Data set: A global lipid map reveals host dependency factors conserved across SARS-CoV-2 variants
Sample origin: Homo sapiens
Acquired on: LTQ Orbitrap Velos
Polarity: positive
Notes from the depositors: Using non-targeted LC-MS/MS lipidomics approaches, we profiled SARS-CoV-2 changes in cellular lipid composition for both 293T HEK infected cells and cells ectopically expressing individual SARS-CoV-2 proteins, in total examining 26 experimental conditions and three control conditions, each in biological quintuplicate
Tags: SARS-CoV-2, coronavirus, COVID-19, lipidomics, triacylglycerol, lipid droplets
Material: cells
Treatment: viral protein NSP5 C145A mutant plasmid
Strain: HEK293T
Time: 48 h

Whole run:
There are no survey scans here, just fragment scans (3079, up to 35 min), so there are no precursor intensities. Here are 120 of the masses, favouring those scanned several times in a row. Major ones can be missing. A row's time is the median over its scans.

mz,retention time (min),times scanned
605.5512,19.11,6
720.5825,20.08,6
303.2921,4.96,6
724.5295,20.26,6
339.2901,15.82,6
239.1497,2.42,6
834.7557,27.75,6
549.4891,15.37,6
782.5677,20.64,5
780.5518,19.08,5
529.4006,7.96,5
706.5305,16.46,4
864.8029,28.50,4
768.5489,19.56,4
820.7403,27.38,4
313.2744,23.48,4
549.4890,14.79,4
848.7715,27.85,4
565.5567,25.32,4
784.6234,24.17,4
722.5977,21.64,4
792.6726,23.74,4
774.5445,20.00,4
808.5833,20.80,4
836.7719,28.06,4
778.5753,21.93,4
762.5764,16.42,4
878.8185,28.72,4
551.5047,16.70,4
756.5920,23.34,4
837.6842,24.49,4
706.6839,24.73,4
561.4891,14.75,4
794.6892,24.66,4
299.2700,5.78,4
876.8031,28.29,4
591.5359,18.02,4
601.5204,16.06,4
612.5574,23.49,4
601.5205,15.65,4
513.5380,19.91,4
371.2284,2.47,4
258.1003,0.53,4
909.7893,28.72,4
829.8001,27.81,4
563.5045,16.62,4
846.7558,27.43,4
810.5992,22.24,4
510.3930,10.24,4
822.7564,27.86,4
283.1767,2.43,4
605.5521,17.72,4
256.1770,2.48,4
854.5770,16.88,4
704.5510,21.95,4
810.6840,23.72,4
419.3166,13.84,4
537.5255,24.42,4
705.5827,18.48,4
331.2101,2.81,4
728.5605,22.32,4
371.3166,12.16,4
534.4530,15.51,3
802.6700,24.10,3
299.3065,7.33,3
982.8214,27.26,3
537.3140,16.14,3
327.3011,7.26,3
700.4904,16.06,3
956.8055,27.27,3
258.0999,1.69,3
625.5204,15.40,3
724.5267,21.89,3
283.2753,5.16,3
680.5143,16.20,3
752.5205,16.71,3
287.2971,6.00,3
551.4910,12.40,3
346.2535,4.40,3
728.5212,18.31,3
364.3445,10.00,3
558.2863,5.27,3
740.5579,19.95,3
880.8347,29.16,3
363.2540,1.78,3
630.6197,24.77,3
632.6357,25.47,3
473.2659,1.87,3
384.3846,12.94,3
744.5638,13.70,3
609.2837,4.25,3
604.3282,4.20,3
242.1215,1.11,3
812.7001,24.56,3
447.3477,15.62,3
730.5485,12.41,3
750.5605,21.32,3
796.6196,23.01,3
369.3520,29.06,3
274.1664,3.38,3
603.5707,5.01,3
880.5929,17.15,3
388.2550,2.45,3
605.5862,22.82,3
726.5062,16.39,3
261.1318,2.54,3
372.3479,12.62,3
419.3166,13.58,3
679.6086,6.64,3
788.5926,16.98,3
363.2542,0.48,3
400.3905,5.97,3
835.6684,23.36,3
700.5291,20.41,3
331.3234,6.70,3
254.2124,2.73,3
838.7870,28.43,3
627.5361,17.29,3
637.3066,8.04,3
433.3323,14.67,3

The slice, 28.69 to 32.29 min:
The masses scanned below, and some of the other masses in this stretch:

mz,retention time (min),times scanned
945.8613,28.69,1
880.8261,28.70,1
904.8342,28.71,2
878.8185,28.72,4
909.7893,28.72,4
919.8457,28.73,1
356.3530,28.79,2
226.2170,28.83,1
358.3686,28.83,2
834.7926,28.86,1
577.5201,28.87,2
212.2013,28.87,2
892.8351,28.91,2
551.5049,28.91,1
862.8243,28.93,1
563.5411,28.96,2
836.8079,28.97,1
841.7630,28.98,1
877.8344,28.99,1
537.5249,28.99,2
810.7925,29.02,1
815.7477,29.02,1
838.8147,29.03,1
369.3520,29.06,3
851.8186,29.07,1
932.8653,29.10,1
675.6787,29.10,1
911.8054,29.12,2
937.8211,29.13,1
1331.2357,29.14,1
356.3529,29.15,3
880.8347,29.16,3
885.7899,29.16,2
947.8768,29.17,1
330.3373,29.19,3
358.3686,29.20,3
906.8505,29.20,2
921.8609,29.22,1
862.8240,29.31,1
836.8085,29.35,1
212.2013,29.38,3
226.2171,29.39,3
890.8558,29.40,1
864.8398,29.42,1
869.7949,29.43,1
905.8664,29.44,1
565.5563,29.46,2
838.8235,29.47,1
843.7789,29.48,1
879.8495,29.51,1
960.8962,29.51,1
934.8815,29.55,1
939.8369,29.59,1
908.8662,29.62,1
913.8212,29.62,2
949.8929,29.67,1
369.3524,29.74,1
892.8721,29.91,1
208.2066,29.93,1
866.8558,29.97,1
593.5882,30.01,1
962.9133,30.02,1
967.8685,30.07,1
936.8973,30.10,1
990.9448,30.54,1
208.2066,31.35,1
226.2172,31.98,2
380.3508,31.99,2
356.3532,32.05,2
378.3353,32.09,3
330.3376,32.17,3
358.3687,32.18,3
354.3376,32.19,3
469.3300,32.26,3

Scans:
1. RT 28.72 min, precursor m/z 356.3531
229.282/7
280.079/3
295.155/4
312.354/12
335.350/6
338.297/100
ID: Ion formula C22H46NO2+; adduct and structure open. Much of the strong signal is not assigned to this ion.

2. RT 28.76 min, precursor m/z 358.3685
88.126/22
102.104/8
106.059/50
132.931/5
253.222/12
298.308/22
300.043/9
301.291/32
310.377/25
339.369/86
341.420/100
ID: Ion formula probably C22H48NO2+.

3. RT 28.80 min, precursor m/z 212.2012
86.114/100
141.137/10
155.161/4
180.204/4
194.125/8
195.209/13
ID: Ion formula probably C13H26NO+. Much of the strong signal is not assigned to this ion.

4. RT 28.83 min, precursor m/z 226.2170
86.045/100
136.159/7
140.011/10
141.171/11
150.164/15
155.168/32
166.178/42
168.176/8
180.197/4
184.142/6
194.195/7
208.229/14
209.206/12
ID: Ion formula probably C14H28NO+. This scan alone may not settle the call. Much of the strong signal is not assigned to this ion.

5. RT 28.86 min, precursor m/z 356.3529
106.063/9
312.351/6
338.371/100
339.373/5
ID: Ion formula C22H46NO2+; adduct and structure open. Much of the strong signal is not assigned to this ion.

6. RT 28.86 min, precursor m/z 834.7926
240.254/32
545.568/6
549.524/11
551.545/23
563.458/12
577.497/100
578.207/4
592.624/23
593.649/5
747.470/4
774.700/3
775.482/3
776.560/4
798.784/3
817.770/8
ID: Ion formula probably C53H104NO5+. Much of the strong signal is not assigned to this ion.

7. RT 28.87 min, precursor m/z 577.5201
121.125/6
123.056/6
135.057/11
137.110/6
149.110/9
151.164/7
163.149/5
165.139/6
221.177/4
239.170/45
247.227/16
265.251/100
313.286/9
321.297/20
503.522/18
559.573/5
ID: Ion formula probably C37H69O4+.

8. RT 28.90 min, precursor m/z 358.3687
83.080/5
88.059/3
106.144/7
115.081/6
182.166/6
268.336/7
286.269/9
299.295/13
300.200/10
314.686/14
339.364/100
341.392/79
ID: Ion formula C22H48NO2+; adduct and structure open.

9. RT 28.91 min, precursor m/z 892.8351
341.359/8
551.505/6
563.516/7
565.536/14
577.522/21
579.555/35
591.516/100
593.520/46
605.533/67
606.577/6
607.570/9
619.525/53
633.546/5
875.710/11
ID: Ion formula probably C56H110NO6+. Much of the strong signal is not assigned to this ion.

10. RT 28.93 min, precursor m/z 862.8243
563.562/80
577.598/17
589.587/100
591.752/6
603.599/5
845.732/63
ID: Ion formula probably C55H108NO5+. This scan alone may not settle the call.

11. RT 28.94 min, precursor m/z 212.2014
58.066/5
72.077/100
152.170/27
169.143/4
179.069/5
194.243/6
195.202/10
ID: Ion formula probably C13H26NO+. This scan alone may not settle the call. Much of the strong signal is not assigned to this ion.

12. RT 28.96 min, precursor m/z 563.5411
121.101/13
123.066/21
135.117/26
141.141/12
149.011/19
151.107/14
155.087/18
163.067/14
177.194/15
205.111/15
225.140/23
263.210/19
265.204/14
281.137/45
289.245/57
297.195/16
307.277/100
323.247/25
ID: Ion formula probably C37H71O3+. This scan alone may not settle the call. Much of the strong signal is not assigned to this ion.

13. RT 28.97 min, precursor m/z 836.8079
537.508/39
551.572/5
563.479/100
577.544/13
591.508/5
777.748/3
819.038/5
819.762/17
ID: Ion formula probably C53H106NO5+. This scan alone may not settle the call. Much of the strong signal is not assigned to this ion.

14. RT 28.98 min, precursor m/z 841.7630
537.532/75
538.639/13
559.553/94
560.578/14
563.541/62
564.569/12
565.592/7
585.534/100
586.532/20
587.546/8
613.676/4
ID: Ion formula probably C53H102NaO5+. This ion alone may not settle the call.

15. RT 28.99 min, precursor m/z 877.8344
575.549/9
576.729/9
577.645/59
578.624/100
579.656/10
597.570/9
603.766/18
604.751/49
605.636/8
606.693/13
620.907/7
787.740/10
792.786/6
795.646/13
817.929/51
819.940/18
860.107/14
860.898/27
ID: Ion formula probably C55H109N2O5+. This scan alone may not settle the call.

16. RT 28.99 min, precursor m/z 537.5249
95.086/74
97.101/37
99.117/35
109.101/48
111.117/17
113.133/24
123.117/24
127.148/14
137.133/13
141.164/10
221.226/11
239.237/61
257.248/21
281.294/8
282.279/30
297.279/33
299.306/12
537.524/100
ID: Ranked ion formulas (unconfirmed): C35H69O3+, score 0.76. Top candidate: [M+H]+ of C35H68O3. If C35H69O3+: fragments: 297.279 C19H37O2+, 257.248 C16H33O2+, 239.237 C16H31O+, 221.226 C16H29+, 141.164 C10H21+, 137.133 C10H17+, 127.148 C9H19+, 123.117 C9H15+, 113.133 C8H17+, 111.117 C8H15+, 109.101 C8H13+, 99.117 C7H15+, 97.101 C7H13+, 95.086 C7H11+.

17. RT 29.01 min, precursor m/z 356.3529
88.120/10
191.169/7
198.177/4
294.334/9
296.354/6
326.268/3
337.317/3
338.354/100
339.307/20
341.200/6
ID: Ion formula probably C22H46NO2+. Much of the strong signal is not assigned to this ion.

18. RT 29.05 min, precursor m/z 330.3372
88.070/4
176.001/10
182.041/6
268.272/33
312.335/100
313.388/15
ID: Ion formula probably C20H44NO2+. Much of the strong signal is not assigned to this ion.

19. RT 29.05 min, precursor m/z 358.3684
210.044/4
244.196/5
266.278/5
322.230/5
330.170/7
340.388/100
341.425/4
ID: Ion formula probably C22H48NO2+.

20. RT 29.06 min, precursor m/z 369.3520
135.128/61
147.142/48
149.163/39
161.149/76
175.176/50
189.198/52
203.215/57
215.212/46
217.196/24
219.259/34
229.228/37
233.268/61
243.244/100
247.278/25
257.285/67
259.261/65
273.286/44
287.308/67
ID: Ion formula C27H45+; adduct and structure open. This scan alone may not settle the call. Much of the strong signal is not assigned to this ion.

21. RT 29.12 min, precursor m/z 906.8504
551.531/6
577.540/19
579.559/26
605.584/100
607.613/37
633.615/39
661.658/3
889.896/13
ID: Ion formula C57H112NO6+; adduct and structure open. This scan alone may not settle the call.

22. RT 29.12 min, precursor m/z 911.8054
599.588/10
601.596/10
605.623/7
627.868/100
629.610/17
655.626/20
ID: Ion formula C57H108NaO6+; adduct and structure open. This scan alone may not settle the call. Much of the strong signal is not assigned to this ion.

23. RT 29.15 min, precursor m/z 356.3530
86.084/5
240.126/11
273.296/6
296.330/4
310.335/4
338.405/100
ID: Ion formula C22H46NO2+; adduct and structure open. Much of the strong signal is not assigned to this ion.

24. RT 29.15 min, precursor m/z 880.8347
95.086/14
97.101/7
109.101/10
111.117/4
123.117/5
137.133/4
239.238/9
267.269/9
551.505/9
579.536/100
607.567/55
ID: [M+NH4]+ of TG 52:0, C55H106O6 (rule-based lipid annotation).
Assigned peaks:
  95.086 C7H11+
  97.101 C7H13+
  109.101 C8H13+
  123.117 C9H15+
  239.238 C16H31O+
  267.269 C18H35O+
  551.505 C35H67O4+
  579.536 C37H71O4+
  607.567 C39H75O4+

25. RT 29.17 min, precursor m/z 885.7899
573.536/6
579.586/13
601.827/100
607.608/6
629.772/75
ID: Comes out with scan 24, and together they fit one molecule, C55H106O6, as [M+NH4]+ there and [M+Na]+ here. The ion is then C55H106NaO6+.

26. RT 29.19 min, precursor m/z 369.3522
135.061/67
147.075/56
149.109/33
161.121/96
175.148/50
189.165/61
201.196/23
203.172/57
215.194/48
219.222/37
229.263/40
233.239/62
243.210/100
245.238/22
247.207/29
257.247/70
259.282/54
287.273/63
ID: Ion formula probably C27H45+. Much of the strong signal is not assigned to this ion.

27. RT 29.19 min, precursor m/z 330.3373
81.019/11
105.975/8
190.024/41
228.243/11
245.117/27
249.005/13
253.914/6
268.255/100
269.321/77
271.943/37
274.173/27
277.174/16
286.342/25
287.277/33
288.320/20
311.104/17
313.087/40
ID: Ion formula C20H44NO2+; adduct and structure open. Much of the strong signal is not assigned to this ion.

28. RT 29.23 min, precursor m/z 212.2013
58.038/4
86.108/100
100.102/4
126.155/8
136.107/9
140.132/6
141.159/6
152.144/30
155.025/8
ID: C13H26NO+; most likely C13H25NO as [M+H]+. No structure assigned.

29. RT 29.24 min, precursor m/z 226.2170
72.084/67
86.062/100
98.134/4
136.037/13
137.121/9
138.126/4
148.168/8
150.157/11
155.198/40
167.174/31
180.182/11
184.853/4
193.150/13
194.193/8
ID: Ion formula probably C14H28NO+. This scan alone may not settle the call. Much of the strong signal is not assigned to this ion.

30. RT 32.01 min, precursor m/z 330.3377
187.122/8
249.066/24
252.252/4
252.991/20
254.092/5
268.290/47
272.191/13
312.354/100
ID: Ion formula probably C20H44NO2+. Much of the strong signal is not assigned to this ion.

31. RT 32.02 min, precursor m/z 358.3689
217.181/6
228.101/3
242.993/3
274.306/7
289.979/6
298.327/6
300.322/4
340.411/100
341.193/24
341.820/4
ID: Ion formula probably C22H48NO2+. Much of the strong signal is not assigned to this ion.

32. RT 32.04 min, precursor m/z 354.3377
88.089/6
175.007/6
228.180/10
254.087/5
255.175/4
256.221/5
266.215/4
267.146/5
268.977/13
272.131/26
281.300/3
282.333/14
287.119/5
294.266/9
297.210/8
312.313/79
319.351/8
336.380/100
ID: Ion formula probably C22H44NO2+. This scan alone may not settle the call. Much of the strong signal is not assigned to this ion.

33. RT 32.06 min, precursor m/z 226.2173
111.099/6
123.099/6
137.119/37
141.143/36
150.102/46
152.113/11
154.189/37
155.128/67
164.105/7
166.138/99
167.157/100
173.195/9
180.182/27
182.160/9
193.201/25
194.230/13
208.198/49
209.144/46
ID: Ion formula probably C14H28NO+. This scan alone may not settle the call. Much of the strong signal is not assigned to this ion.

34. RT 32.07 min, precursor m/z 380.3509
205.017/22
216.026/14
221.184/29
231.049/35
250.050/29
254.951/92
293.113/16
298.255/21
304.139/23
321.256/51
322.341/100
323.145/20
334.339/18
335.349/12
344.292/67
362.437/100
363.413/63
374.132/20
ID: Ion formula probably C22H47NNaO2+. This ion alone may not settle the call. Much of the strong signal is not assigned to this ion.

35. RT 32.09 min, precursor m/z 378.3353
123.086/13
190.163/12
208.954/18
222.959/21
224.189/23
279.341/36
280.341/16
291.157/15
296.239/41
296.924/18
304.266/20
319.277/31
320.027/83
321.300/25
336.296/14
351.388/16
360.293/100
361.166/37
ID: Ion formula probably C22H45NNaO2+. This ion alone may not settle the call. Much of the strong signal is not assigned to this ion.

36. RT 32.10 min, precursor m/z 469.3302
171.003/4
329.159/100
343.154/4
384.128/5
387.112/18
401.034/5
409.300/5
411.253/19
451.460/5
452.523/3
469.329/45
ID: Ion formula probably C28H46NaO4+. This scan alone may not settle the call. Much of the strong signal is not assigned to this ion.

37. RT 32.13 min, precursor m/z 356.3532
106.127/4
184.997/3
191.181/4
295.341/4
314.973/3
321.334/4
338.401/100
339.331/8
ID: Ion formula C22H46NO2+; adduct and structure open. This scan alone may not settle the call. Much of the strong signal is not assigned to this ion.

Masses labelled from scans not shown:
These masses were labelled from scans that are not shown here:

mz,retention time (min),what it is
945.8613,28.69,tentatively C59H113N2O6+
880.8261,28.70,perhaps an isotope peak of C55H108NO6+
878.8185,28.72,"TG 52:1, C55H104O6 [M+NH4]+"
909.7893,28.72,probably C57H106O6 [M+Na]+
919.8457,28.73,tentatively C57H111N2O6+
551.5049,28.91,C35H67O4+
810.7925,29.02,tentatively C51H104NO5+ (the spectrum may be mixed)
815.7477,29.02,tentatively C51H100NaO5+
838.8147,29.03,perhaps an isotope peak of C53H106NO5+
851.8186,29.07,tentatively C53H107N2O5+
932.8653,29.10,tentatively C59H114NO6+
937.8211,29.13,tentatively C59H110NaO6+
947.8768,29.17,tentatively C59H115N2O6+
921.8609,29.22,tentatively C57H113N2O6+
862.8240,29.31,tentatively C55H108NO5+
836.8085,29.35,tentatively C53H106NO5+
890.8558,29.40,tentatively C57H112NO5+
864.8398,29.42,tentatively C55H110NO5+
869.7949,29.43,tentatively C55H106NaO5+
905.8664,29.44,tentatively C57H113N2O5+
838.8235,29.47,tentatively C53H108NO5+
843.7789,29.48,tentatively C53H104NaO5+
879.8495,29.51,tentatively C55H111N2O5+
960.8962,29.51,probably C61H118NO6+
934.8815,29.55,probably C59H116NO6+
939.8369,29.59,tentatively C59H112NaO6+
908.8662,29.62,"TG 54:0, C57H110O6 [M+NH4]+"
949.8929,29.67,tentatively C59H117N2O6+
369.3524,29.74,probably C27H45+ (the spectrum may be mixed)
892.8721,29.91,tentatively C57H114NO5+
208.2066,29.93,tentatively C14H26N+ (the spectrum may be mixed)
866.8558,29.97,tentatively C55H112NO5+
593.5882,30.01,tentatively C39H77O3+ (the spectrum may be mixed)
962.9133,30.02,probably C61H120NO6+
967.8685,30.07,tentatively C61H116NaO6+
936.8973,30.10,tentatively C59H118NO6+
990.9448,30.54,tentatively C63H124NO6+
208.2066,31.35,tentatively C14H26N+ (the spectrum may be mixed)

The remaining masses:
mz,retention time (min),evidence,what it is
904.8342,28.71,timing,probably [M+NH4]+ of the molecule that gives 909.7893 (C57H106O6)
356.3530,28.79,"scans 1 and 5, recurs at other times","probably C22H46NO2+ (the spectrum may be mixed) (perhaps background, or a peak's tail)"
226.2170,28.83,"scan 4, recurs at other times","tentatively C14H28NO+ (the spectrum may be mixed) (perhaps background, or a peak's tail)"
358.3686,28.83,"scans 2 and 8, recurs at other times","tentatively C22H48NO2+ (perhaps background, or a peak's tail)"
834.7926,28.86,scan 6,tentatively C53H104NO5+ (the spectrum may be mixed)
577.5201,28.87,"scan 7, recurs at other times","tentatively C37H69O4+ (perhaps background, or a peak's tail)"
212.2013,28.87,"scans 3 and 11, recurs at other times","tentatively C13H26NO+ (the spectrum may be mixed) (perhaps background, or a peak's tail)"
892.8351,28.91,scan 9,tentatively C56H110NO6+ (the spectrum may be mixed)
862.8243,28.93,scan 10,tentatively C55H108NO5+
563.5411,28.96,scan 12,tentatively C37H71O3+ (the spectrum may be mixed)
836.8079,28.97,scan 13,tentatively C53H106NO5+ (the spectrum may be mixed)
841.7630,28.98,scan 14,tentatively C53H102NaO5+
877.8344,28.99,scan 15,tentatively C55H109N2O5+
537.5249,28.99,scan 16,unassigned
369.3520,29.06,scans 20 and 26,probably C27H45+ (the spectrum may be mixed)
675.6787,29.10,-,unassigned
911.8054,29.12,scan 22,probably C57H108NaO6+ (the spectrum may be mixed)
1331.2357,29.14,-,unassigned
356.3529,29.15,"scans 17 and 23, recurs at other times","tentatively C22H46NO2+ (the spectrum may be mixed) (perhaps background, or a peak's tail)"
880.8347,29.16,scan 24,"TG 52:0, C55H106O6 [M+NH4]+"
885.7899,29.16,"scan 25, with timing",probably [M+Na]+ of the molecule that gives 880.8347 (TG 52:0)
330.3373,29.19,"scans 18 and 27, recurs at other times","tentatively C20H44NO2+ (the spectrum may be mixed) (perhaps background, or a peak's tail)"
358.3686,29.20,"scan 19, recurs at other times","tentatively C22H48NO2+ (perhaps background, or a peak's tail)"
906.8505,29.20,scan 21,probably C57H112NO6+
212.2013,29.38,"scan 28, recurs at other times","probably C13H25NO [M+H]+ (perhaps background, or a peak's tail)"
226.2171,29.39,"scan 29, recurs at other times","tentatively C14H28NO+ (the spectrum may be mixed) (perhaps background, or a peak's tail)"
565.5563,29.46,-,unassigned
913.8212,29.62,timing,probably [M+Na]+ of the molecule that gives 908.8662 (TG 54:0)
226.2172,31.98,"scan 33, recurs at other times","tentatively C14H28NO+ (the spectrum may be mixed) (perhaps background, or a peak's tail)"
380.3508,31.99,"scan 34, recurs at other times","tentatively C22H47NNaO2+ (the spectrum may be mixed) (perhaps background, or a peak's tail)"
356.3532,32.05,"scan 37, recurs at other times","probably C22H46NO2+ (the spectrum may be mixed) (perhaps background, or a peak's tail)"
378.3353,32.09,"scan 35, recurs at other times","tentatively C22H45NNaO2+ (the spectrum may be mixed) (perhaps background, or a peak's tail)"
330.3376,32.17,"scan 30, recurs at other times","tentatively C20H44NO2+ (the spectrum may be mixed) (perhaps background, or a peak's tail)"
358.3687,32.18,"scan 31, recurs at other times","tentatively C22H48NO2+ (the spectrum may be mixed) (perhaps background, or a peak's tail)"
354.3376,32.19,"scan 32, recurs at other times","tentatively C22H44NO2+ (the spectrum may be mixed) (perhaps background, or a peak's tail)"
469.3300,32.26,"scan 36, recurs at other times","tentatively C28H46NaO4+ (the spectrum may be mixed) (perhaps background, or a peak's tail)"

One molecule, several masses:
- At 28.72 min, 2 masses probably come from one molecule, C57H106O6: 909.7893 [M+Na]+ and 904.8342 [M+NH4]+.
- At 29.16 min, 2 masses probably come from one molecule, TG 52:0 (C55H106O6): 880.8347 [M+NH4]+ and 885.7899 [M+Na]+.
- At 29.62 min, 2 masses probably come from one molecule, TG 54:0 (C57H110O6): 908.8662 [M+NH4]+ and 913.8212 [M+Na]+.